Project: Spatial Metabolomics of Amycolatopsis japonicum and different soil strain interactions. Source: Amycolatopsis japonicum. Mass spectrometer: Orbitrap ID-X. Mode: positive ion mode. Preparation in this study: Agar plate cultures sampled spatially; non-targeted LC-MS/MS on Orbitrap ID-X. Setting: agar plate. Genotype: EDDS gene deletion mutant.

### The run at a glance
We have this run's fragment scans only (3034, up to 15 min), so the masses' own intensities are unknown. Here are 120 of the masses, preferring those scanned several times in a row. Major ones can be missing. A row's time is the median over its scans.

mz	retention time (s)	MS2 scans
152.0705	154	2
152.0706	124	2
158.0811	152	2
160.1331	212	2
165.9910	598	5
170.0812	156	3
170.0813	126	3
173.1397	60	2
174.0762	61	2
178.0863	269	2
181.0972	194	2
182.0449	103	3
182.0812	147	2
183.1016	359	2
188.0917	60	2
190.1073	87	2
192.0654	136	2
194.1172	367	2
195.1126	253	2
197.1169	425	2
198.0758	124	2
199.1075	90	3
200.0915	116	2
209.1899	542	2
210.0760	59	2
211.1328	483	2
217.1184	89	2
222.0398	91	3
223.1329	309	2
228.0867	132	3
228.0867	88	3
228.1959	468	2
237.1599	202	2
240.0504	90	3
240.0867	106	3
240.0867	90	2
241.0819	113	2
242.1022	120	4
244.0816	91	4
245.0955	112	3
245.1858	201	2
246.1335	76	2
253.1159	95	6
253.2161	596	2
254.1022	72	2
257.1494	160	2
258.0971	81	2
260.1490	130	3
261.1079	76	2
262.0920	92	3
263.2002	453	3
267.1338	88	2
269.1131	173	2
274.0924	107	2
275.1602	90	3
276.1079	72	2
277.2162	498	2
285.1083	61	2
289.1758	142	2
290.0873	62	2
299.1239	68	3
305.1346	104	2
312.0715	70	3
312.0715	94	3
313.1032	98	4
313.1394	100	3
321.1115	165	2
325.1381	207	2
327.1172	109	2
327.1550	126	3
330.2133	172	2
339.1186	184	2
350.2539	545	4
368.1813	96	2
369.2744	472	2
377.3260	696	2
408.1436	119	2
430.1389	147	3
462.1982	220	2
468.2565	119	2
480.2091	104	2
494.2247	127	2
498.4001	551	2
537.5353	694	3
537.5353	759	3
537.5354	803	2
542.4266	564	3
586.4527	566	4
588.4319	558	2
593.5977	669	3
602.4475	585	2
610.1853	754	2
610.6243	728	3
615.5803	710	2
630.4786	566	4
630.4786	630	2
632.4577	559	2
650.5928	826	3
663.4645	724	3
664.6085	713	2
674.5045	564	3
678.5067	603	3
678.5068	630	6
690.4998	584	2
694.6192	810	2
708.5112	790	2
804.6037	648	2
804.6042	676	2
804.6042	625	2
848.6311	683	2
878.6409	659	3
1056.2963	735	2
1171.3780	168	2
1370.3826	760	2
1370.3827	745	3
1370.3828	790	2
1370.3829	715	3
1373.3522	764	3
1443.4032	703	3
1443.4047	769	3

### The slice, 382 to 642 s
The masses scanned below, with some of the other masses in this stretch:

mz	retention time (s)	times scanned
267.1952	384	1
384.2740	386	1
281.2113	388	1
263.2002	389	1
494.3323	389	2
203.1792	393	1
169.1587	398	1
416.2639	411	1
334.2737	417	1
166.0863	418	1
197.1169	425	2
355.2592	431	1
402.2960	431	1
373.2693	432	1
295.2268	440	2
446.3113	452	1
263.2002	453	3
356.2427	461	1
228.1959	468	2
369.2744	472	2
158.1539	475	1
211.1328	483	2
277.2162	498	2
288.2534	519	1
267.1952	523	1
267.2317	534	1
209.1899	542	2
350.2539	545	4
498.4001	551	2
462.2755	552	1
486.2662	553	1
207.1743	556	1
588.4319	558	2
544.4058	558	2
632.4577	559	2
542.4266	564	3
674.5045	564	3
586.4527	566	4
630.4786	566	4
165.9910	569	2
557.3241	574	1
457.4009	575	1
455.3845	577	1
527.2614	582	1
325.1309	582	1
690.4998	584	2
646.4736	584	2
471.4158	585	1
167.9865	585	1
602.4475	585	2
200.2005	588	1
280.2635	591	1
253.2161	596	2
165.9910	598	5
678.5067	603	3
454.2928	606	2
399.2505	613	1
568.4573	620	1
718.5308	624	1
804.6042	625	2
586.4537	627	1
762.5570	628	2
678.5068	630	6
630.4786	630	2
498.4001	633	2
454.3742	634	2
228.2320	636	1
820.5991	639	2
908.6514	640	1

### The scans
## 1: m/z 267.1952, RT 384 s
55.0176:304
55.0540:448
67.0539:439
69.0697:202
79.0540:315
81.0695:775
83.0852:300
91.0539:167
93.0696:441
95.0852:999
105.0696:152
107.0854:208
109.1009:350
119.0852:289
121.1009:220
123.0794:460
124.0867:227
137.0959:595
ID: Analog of FA 18:4;O; mass difference -26.0157, -C2H2. Ion C16H27O3+, neutral C16H26O3. Probably C2H2 fewer; the site is not known. The scaffold is a hypothesis.
Annotated peaks:
- 55.0176 C3H3O+
- 55.0540 C4H7+
- 67.0539 C5H7+
- 69.0697 C5H9+
- 79.0540 C6H7+
- 81.0695 C6H9+
- 83.0852 C6H11+
- 91.0539 C7H7+
- 93.0696 C7H9+
- 95.0852 C7H11+
- 105.0696 C8H9+
- 107.0854 C8H11+
- 109.1009 C8H13+
- 119.0852 C9H11+
- 121.1009 C9H13+
- 123.0794 C8H11O+
- 137.0959 C9H13O+

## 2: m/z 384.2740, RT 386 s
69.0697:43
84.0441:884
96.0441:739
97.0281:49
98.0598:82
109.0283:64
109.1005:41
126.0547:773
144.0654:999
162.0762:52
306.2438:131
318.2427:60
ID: The ion is C21H38NO5+.
Annotated peaks:
- 69.0697 C5H9+
- 84.0441 C4H6NO+
- 96.0441 C5H6NO+
- 97.0281 C5H5O2+
- 98.0598 C5H8NO+
- 109.0283 C6H5O2+
- 109.1005 C8H13+
- 126.0547 C6H8NO2+
- 144.0654 C6H10NO3+
- 162.0762 C6H12NO4+
- 318.2427 C20H32NO2+

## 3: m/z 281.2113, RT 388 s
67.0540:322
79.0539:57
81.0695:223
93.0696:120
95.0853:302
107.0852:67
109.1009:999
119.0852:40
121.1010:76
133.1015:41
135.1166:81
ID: The ion is C17H29O3+.
Annotated peaks:
- 67.0540 C5H7+
- 79.0539 C6H7+
- 81.0695 C6H9+
- 93.0696 C7H9+
- 95.0853 C7H11+
- 107.0852 C8H11+
- 109.1009 C8H13+
- 119.0852 C9H11+
- 121.1010 C9H13+
- 133.1015 C10H13+
- 135.1166 C10H15+

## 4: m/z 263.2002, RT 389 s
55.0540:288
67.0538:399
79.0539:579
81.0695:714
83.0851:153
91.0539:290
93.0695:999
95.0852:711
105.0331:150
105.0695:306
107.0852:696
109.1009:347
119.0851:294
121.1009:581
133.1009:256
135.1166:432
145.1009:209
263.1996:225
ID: The ion is C17H27O2+. Likely class: Fatty Acyls.
Annotated peaks:
- 55.0540 C4H7+
- 67.0538 C5H7+
- 79.0539 C6H7+
- 81.0695 C6H9+
- 83.0851 C6H11+
- 91.0539 C7H7+
- 93.0695 C7H9+
- 95.0852 C7H11+
- 105.0331 C7H5O+
- 105.0695 C8H9+
- 107.0852 C8H11+
- 109.1009 C8H13+
- 119.0851 C9H11+
- 121.1009 C9H13+
- 133.1009 C10H13+
- 135.1166 C10H15+
- 145.1009 C11H13+
- 263.1996 C17H27O2+ (precursor)

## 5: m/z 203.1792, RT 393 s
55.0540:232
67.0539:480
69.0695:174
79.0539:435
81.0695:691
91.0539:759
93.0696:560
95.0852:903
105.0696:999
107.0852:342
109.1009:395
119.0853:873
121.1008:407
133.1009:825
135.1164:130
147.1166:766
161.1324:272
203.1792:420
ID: The ion is C15H23+.
Annotated peaks:
- 55.0540 C4H7+
- 67.0539 C5H7+
- 69.0695 C5H9+
- 79.0539 C6H7+
- 81.0695 C6H9+
- 91.0539 C7H7+
- 93.0696 C7H9+
- 95.0852 C7H11+
- 105.0696 C8H9+ (loss of C7H14)
- 107.0852 C8H11+ (loss of C7H12)
- 109.1009 C8H13+ (loss of C7H10)
- 119.0853 C9H11+ (loss of C6H12)
- 121.1008 C9H13+ (loss of C6H10)
- 133.1009 C10H13+ (loss of C5H10)
- 135.1164 C10H15+ (loss of C5H8)
- 147.1166 C11H15+ (loss of C4H8)
- 161.1324 C12H17+ (loss of C3H6)
- 203.1792 C15H23+ (precursor)

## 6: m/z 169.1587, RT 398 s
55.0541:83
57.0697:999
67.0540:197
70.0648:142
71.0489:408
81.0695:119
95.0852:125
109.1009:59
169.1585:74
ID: C11H21O+ fits the precursor's mass; [M+H]+ of C11H20O. Structure not assigned.
Annotated peaks:
- 55.0541 C4H7+
- 57.0697 C4H9+
- 67.0540 C5H7+
- 71.0489 C4H7O+ (loss of C7H14)
- 81.0695 C6H9+ (loss of C5H12O)
- 95.0852 C7H11+ (loss of C4H10O)
- 109.1009 C8H13+ (loss of C3H8O)
- 169.1585 C11H21O+ (precursor)

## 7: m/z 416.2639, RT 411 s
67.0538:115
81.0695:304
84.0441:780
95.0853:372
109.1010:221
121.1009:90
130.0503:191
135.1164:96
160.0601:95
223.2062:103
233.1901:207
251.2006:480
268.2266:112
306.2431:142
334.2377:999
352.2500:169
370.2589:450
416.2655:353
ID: Ion C21H38NO7+, likely [M+H]+ of C21H37NO7; structure open. Likely class: Carboxylic acids and derivatives.
Annotated peaks:
- 67.0538 C5H7+
- 81.0695 C6H9+
- 84.0441 C4H6NO+
- 95.0853 C7H11+
- 109.1010 C8H13+
- 121.1009 C9H13+
- 130.0503 C5H8NO3+
- 135.1164 C10H15+
- 160.0601 C6H10NO4+
- 233.1901 C16H25O+
- 251.2006 C16H27O2+
- 268.2266 C16H30NO2+
- 306.2431 C19H32NO2+
- 334.2377 C20H32NO3+
- 370.2589 C20H36NO5+ (loss of CH2O2)
- 416.2655 C21H38NO7+ (precursor)
Candidates for C21H37NO7 [M+H]+, with the chance of each:
- 2-(15-carboxypentadecanoylamino)pentanedioic acid, O=C(O)CCCCCCCCCCCCCCC(=O)NC(CCC(=O)O)C(=O)O, p=0.21
- something else, p=0.79

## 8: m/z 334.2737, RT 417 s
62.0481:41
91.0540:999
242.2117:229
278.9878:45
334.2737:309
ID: The ion is C21H36NO2+.
Annotated peaks:
- 91.0540 C7H7+
- 242.2117 C14H28NO2+ (loss of C7H8)
- 334.2737 C21H36NO2+ (precursor)
Candidates, with the chance of each:
- benzyl-(2-decoxy-2-oxoethyl)-dimethylazanium, CCCCCCCCCCOC(=O)C[N+](C)(C)Cc1ccccc1 as [M]+, p=0.40
- benzyl N-tridecylcarbamate, CCCCCCCCCCCCCNC(=O)OCc1ccccc1 as [M+H]+, p=0.16
- benzyl-dimethyl-(3-nonoxy-3-oxopropyl)azanium, CCCCCCCCCOC(=O)CC[N+](C)(C)Cc1ccccc1 as [M]+, p=0.05
- something else, p=0.39

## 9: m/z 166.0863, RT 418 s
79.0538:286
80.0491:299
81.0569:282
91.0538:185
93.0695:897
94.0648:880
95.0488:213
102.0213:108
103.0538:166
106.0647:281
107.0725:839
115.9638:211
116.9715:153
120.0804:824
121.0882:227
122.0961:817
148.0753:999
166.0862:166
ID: Ion C9H12NO2+, likely [M+H]+ of C9H11NO2; structure open.
Annotated peaks:
- 79.0538 C6H7+ (loss of C3H5NO2)
- 80.0491 C5H6N+ (loss of C4H6O2)
- 91.0538 C7H7+ (loss of C2H5NO2)
- 93.0695 C7H9+ (loss of C2H3NO2)
- 94.0648 C6H8N+ (loss of C3H4O2)
- 95.0488 C6H7O+ (loss of C3H5NO)
- 103.0538 C8H7+ (loss of CH5NO2)
- 106.0647 C7H8N+ (loss of C2H4O2)
- 107.0725 C7H9N+•
- 120.0804 C8H10N+ (loss of CH2O2)
- 121.0882 C8H11N+•
- 122.0961 C8H12N+ (loss of CO2)
- 148.0753 C9H10NO+ (loss of H2O)
- 166.0862 C9H12NO2+ (precursor)

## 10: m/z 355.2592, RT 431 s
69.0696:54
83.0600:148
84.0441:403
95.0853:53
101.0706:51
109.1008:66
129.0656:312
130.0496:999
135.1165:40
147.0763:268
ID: Ion C19H35N2O4+, likely [M+H]+ of C19H34N2O4; structure open. Likely class: Carboxylic acids and derivatives.
Annotated peaks:
- 69.0696 C5H9+
- 83.0600 C4H7N2+
- 84.0441 C4H6NO+
- 95.0853 C7H11+
- 101.0706 C4H9N2O+
- 109.1008 C8H13+
- 129.0656 C5H9N2O2+
- 130.0496 C5H8NO3+
- 135.1165 C10H15+
- 147.0763 C5H11N2O3+

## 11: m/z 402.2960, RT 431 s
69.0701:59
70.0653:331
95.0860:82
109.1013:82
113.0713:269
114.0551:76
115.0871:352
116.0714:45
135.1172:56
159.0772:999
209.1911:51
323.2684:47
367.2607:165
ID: Ion C20H40N3O5+, likely [M+H]+ of C20H39N3O5; structure open.

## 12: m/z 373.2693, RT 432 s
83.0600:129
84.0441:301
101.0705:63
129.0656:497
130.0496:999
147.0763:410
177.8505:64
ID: Ion C19H37N2O5+, likely [M+H]+ of C19H36N2O5; structure open. Likely class: Carboxylic acids and derivatives.
Annotated peaks:
- 83.0600 C4H7N2+
- 84.0441 C4H6NO+
- 101.0705 C4H9N2O+
- 129.0656 C5H9N2O2+
- 130.0496 C5H8NO3+
- 147.0763 C5H11N2O3+
Candidates for C19H36N2O5 [M+H]+, with the chance of each:
- 3-hydroxytetradecanoyl glutamine, CCCCCCCCCCCC(O)CC(=O)NC(CCC(N)=O)C(=O)O (in silico), p=0.12
- something else, p=0.88

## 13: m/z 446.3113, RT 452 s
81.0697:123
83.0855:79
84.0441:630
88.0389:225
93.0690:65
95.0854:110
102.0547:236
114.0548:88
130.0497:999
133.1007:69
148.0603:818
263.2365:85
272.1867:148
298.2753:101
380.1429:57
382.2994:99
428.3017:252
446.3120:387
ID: Ion C23H44NO7+, likely [M+H]+ of C23H43NO7; structure open. Likely class: Carboxylic acids and derivatives.
Annotated peaks:
- 81.0697 C6H9+
- 83.0855 C6H11+
- 84.0441 C4H6NO+
- 88.0389 C3H6NO2+
- 93.0690 C7H9+
- 95.0854 C7H11+
- 102.0547 C4H8NO2+
- 114.0548 C5H8NO2+
- 130.0497 C5H8NO3+
- 133.1007 C10H13+
- 148.0603 C5H10NO4+
- 263.2365 C18H31O+
- 446.3120 C23H44NO7+ (precursor)
Candidates for C23H43NO7 [M+H]+, with the chance of each:
- CCCCCCCCC(O)C(O)CCCCCCCC(=O)NC(CCC(=O)O)C(=O)O (in silico), p=0.06
- O=C(O)CCC(NC(=O)CC(O)CCCCCCCCCCCCCCCO)C(=O)O (in silico), p=0.05
- CCCCCC(OC(=O)CCC(N)C(=O)O)C(O)CCCCCCCCCCC(=O)O, p=0.05
- something else, p=0.84

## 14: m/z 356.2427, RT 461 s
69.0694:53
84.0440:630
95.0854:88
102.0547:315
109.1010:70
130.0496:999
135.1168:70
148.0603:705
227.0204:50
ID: A weak lead: FA 14:1 amide of glutamic acid, C19H33NO5, [M+H]+.
Annotated peaks:
- 69.0694 C5H9+
- 84.0440 C4H6NO+
- 95.0854 C7H11+
- 102.0547 C4H8NO2+
- 109.1010 C8H13+
- 130.0496 C5H8NO3+
- 135.1168 C10H15+
- 148.0603 C5H10NO4+

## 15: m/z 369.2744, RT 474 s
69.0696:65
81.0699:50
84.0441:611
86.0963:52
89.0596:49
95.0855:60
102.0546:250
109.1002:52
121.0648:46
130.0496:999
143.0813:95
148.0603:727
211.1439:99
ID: Probably FA 15:1 amide of glutamine, C20H36N2O4, as [M+H]+.
Annotated peaks:
- 69.0696 C5H9+
- 81.0699 C6H9+
- 84.0441 C4H6NO+
- 86.0963 C5H12N+
- 95.0855 C7H11+
- 102.0546 C4H8NO2+
- 109.1002 C8H13+
- 121.0648 C8H9O+
- 130.0496 C5H8NO3+
- 143.0813 C6H11N2O2+
- 148.0603 C5H10NO4+
- 211.1439 C11H19N2O2+

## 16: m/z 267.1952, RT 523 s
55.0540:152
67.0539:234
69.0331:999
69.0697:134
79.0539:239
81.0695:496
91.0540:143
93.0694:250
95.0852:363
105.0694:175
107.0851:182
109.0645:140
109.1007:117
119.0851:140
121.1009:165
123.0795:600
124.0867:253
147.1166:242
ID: Ion C16H27O3+, likely [M+H]+ of C16H26O3; structure open.
Annotated peaks:
- 55.0540 C4H7+
- 67.0539 C5H7+
- 69.0331 C4H5O+
- 69.0697 C5H9+
- 79.0539 C6H7+
- 81.0695 C6H9+
- 91.0540 C7H7+
- 93.0694 C7H9+
- 95.0852 C7H11+
- 105.0694 C8H9+
- 107.0851 C8H11+
- 109.0645 C7H9O+
- 109.1007 C8H13+
- 119.0851 C9H11+
- 121.1009 C9H13+
- 123.0795 C8H11O+
- 147.1166 C11H15+

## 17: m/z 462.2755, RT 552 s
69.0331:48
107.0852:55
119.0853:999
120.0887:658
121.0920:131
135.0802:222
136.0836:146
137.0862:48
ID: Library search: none. Ranked ion formulas (unconfirmed): C28H36N3O3+ 0.58. Top candidate: [M+H]+ of C28H35N3O3. Assuming C28H36N3O3+: fragment formulas: 135.0802 C9H11O+, 119.0853 C9H11+, 107.0852 C8H11+, 69.0331 C4H5O+.

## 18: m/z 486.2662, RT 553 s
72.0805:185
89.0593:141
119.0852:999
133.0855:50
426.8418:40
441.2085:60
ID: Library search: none. Ranked ion formulas (unconfirmed): C28H40NO4S+ 0.09. Low-mass fragments fit 119.0852 C9H11+, 89.0593 C4H9O2+, 72.0805 C4H10N+.

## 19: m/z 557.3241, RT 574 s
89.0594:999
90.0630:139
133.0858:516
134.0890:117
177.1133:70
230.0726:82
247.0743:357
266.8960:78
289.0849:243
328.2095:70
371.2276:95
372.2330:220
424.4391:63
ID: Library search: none. No formula scored well. Low-mass fragments fit 133.0858 C6H13O3+, 89.0594 C4H9O2+.

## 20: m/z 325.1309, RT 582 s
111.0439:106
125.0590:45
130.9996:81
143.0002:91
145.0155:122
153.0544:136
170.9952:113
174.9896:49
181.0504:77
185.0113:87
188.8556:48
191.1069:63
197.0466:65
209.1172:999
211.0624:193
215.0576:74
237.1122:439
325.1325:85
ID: Probably not a sample metabolite as such: calcium adduct ion, CaC13H23N3O4+.

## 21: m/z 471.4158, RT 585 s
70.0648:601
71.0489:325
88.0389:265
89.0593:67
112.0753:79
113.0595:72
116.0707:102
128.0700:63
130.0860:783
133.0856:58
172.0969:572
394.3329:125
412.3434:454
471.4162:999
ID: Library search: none. Ranked ion formulas (unconfirmed): C27H55N2O4+ 0.69. Top candidate: [M+H]+ of C27H54N2O4. Assuming C27H55N2O4+: assigned product ions: 172.0969 C8H14NO3+, 130.0860 C6H12NO2+, 128.0700 C6H10NO2+, 116.0707 C5H10NO2+, 113.0595 C6H9O2+, 112.0753 C6H10NO+, 88.0389 C3H6NO2+, 71.0489 C4H7O+, 70.0648 C4H8N+.

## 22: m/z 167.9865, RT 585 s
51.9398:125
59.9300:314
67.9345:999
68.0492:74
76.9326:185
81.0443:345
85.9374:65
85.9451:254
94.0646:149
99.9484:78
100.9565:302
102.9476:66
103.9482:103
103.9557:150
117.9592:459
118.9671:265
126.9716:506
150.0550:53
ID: Likely inorganic or metal-containing ion.

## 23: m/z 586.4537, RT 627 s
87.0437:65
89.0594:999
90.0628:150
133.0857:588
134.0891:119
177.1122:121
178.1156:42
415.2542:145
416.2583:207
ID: Ion C29H64NO10+, likely [M+NH4]+ of C29H60O10; structure open. Likely class: Organooxygen compounds.
Annotated peaks:
- 87.0437 C4H7O2+
- 89.0594 C4H9O2+
- 133.0857 C6H13O3+
- 177.1122 C8H17O4+
- 415.2542 C18H39O10+
Candidates for C29H60O10 [M+NH4]+, with the chance of each:
- CCCCCCCCCCCOCCOCCOCCOCCOCCOCCOCCOCCOCCO, p=0.17
- CCCCCCCCCC(C)OCCOCCOCCOCCOCCOCCOCCOCCOCCO (in silico), p=0.05
- something else, p=0.78

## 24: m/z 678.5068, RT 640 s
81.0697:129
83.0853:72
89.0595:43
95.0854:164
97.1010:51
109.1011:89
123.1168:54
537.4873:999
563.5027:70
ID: Level 3: PE 31:0 | C36H72NO8P | [M+H]+. Sum composition; the individual chains are not resolved.
Annotated peaks:
- 81.0697 C6H9+
- 83.0853 C6H11+
- 95.0854 C7H11+
- 97.1010 C7H13+
- 109.1011 C8H13+
- 123.1168 C9H15+
- 537.4873 C34H65O4+

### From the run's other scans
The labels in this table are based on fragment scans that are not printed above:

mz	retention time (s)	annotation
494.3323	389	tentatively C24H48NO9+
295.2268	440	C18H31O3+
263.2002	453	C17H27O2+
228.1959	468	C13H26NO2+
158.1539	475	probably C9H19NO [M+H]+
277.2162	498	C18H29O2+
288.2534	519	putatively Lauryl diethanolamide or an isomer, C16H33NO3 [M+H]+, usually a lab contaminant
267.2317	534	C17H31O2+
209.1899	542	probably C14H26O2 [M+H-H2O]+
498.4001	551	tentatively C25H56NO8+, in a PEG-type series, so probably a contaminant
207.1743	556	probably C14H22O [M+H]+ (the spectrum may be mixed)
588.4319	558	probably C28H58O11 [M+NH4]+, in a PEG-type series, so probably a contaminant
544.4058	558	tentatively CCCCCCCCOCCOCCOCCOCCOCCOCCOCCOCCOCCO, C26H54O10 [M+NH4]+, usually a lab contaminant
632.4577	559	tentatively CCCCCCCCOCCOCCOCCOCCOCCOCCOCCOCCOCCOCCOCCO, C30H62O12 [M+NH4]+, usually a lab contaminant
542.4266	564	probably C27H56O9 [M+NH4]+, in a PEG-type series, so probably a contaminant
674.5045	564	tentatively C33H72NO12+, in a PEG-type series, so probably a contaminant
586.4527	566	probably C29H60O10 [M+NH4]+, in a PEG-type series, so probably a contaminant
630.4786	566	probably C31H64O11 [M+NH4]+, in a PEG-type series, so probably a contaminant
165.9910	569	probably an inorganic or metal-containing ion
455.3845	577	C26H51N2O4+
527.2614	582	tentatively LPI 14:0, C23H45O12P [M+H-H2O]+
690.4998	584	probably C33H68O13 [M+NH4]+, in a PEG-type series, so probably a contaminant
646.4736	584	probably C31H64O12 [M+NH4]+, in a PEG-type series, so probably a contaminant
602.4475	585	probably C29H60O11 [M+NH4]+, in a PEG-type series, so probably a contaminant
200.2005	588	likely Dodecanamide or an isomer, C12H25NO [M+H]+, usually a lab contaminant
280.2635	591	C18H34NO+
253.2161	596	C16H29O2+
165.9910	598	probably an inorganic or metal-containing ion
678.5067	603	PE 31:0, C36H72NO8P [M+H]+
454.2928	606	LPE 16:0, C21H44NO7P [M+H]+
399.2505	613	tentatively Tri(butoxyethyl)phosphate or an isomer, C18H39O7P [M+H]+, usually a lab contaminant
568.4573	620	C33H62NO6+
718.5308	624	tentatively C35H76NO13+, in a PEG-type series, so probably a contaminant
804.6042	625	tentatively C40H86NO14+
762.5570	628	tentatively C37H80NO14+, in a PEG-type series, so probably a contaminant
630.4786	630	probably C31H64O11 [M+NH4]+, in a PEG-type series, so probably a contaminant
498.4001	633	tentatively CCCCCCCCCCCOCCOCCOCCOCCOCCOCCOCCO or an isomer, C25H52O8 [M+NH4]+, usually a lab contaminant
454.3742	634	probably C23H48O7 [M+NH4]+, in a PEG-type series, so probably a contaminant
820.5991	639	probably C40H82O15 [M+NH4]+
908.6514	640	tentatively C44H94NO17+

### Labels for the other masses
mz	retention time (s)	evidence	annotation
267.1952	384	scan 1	C16H27O3+
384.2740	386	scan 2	C21H38NO5+
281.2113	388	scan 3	C17H29O3+
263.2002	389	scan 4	C17H27O2+
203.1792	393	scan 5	C15H23+
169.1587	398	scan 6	probably C11H20O [M+H]+
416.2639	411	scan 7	probably C21H37NO7 [M+H]+
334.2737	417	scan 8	C21H36NO2+
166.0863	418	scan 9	probably C9H11NO2 [M+H]+
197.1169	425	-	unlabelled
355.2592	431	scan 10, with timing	probably [M+H-H2O]+ of the molecule that gives 373.2693 (C19H36N2O5)
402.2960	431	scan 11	probably C20H39N3O5 [M+H]+
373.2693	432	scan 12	probably C19H36N2O5 [M+H]+
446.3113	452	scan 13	probably C23H43NO7 [M+H]+
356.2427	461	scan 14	tentatively FA 14:1 amide of glutamic acid, C19H33NO5 [M+H]+
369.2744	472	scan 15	likely FA 15:1 amide of glutamine, C20H36N2O4 [M+H]+
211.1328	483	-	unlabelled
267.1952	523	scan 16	probably C16H26O3 [M+H]+
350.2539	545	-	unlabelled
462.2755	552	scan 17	unlabelled
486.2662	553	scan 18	unlabelled
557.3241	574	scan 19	unlabelled
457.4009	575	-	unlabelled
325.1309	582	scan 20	probably a calcium adduct ion
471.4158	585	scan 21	unlabelled
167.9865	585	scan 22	probably an inorganic or metal-containing ion
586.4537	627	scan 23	probably C29H60O10 [M+NH4]+, in a PEG-type series, so probably a contaminant
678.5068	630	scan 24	PE 31:0, C36H72NO8P [M+H]+
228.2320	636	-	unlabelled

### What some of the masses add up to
- At 432 s, 2 masses probably come from one molecule, C19H36N2O5: 373.2693 [M+H]+ and 355.2592 [M+H-H2O]+.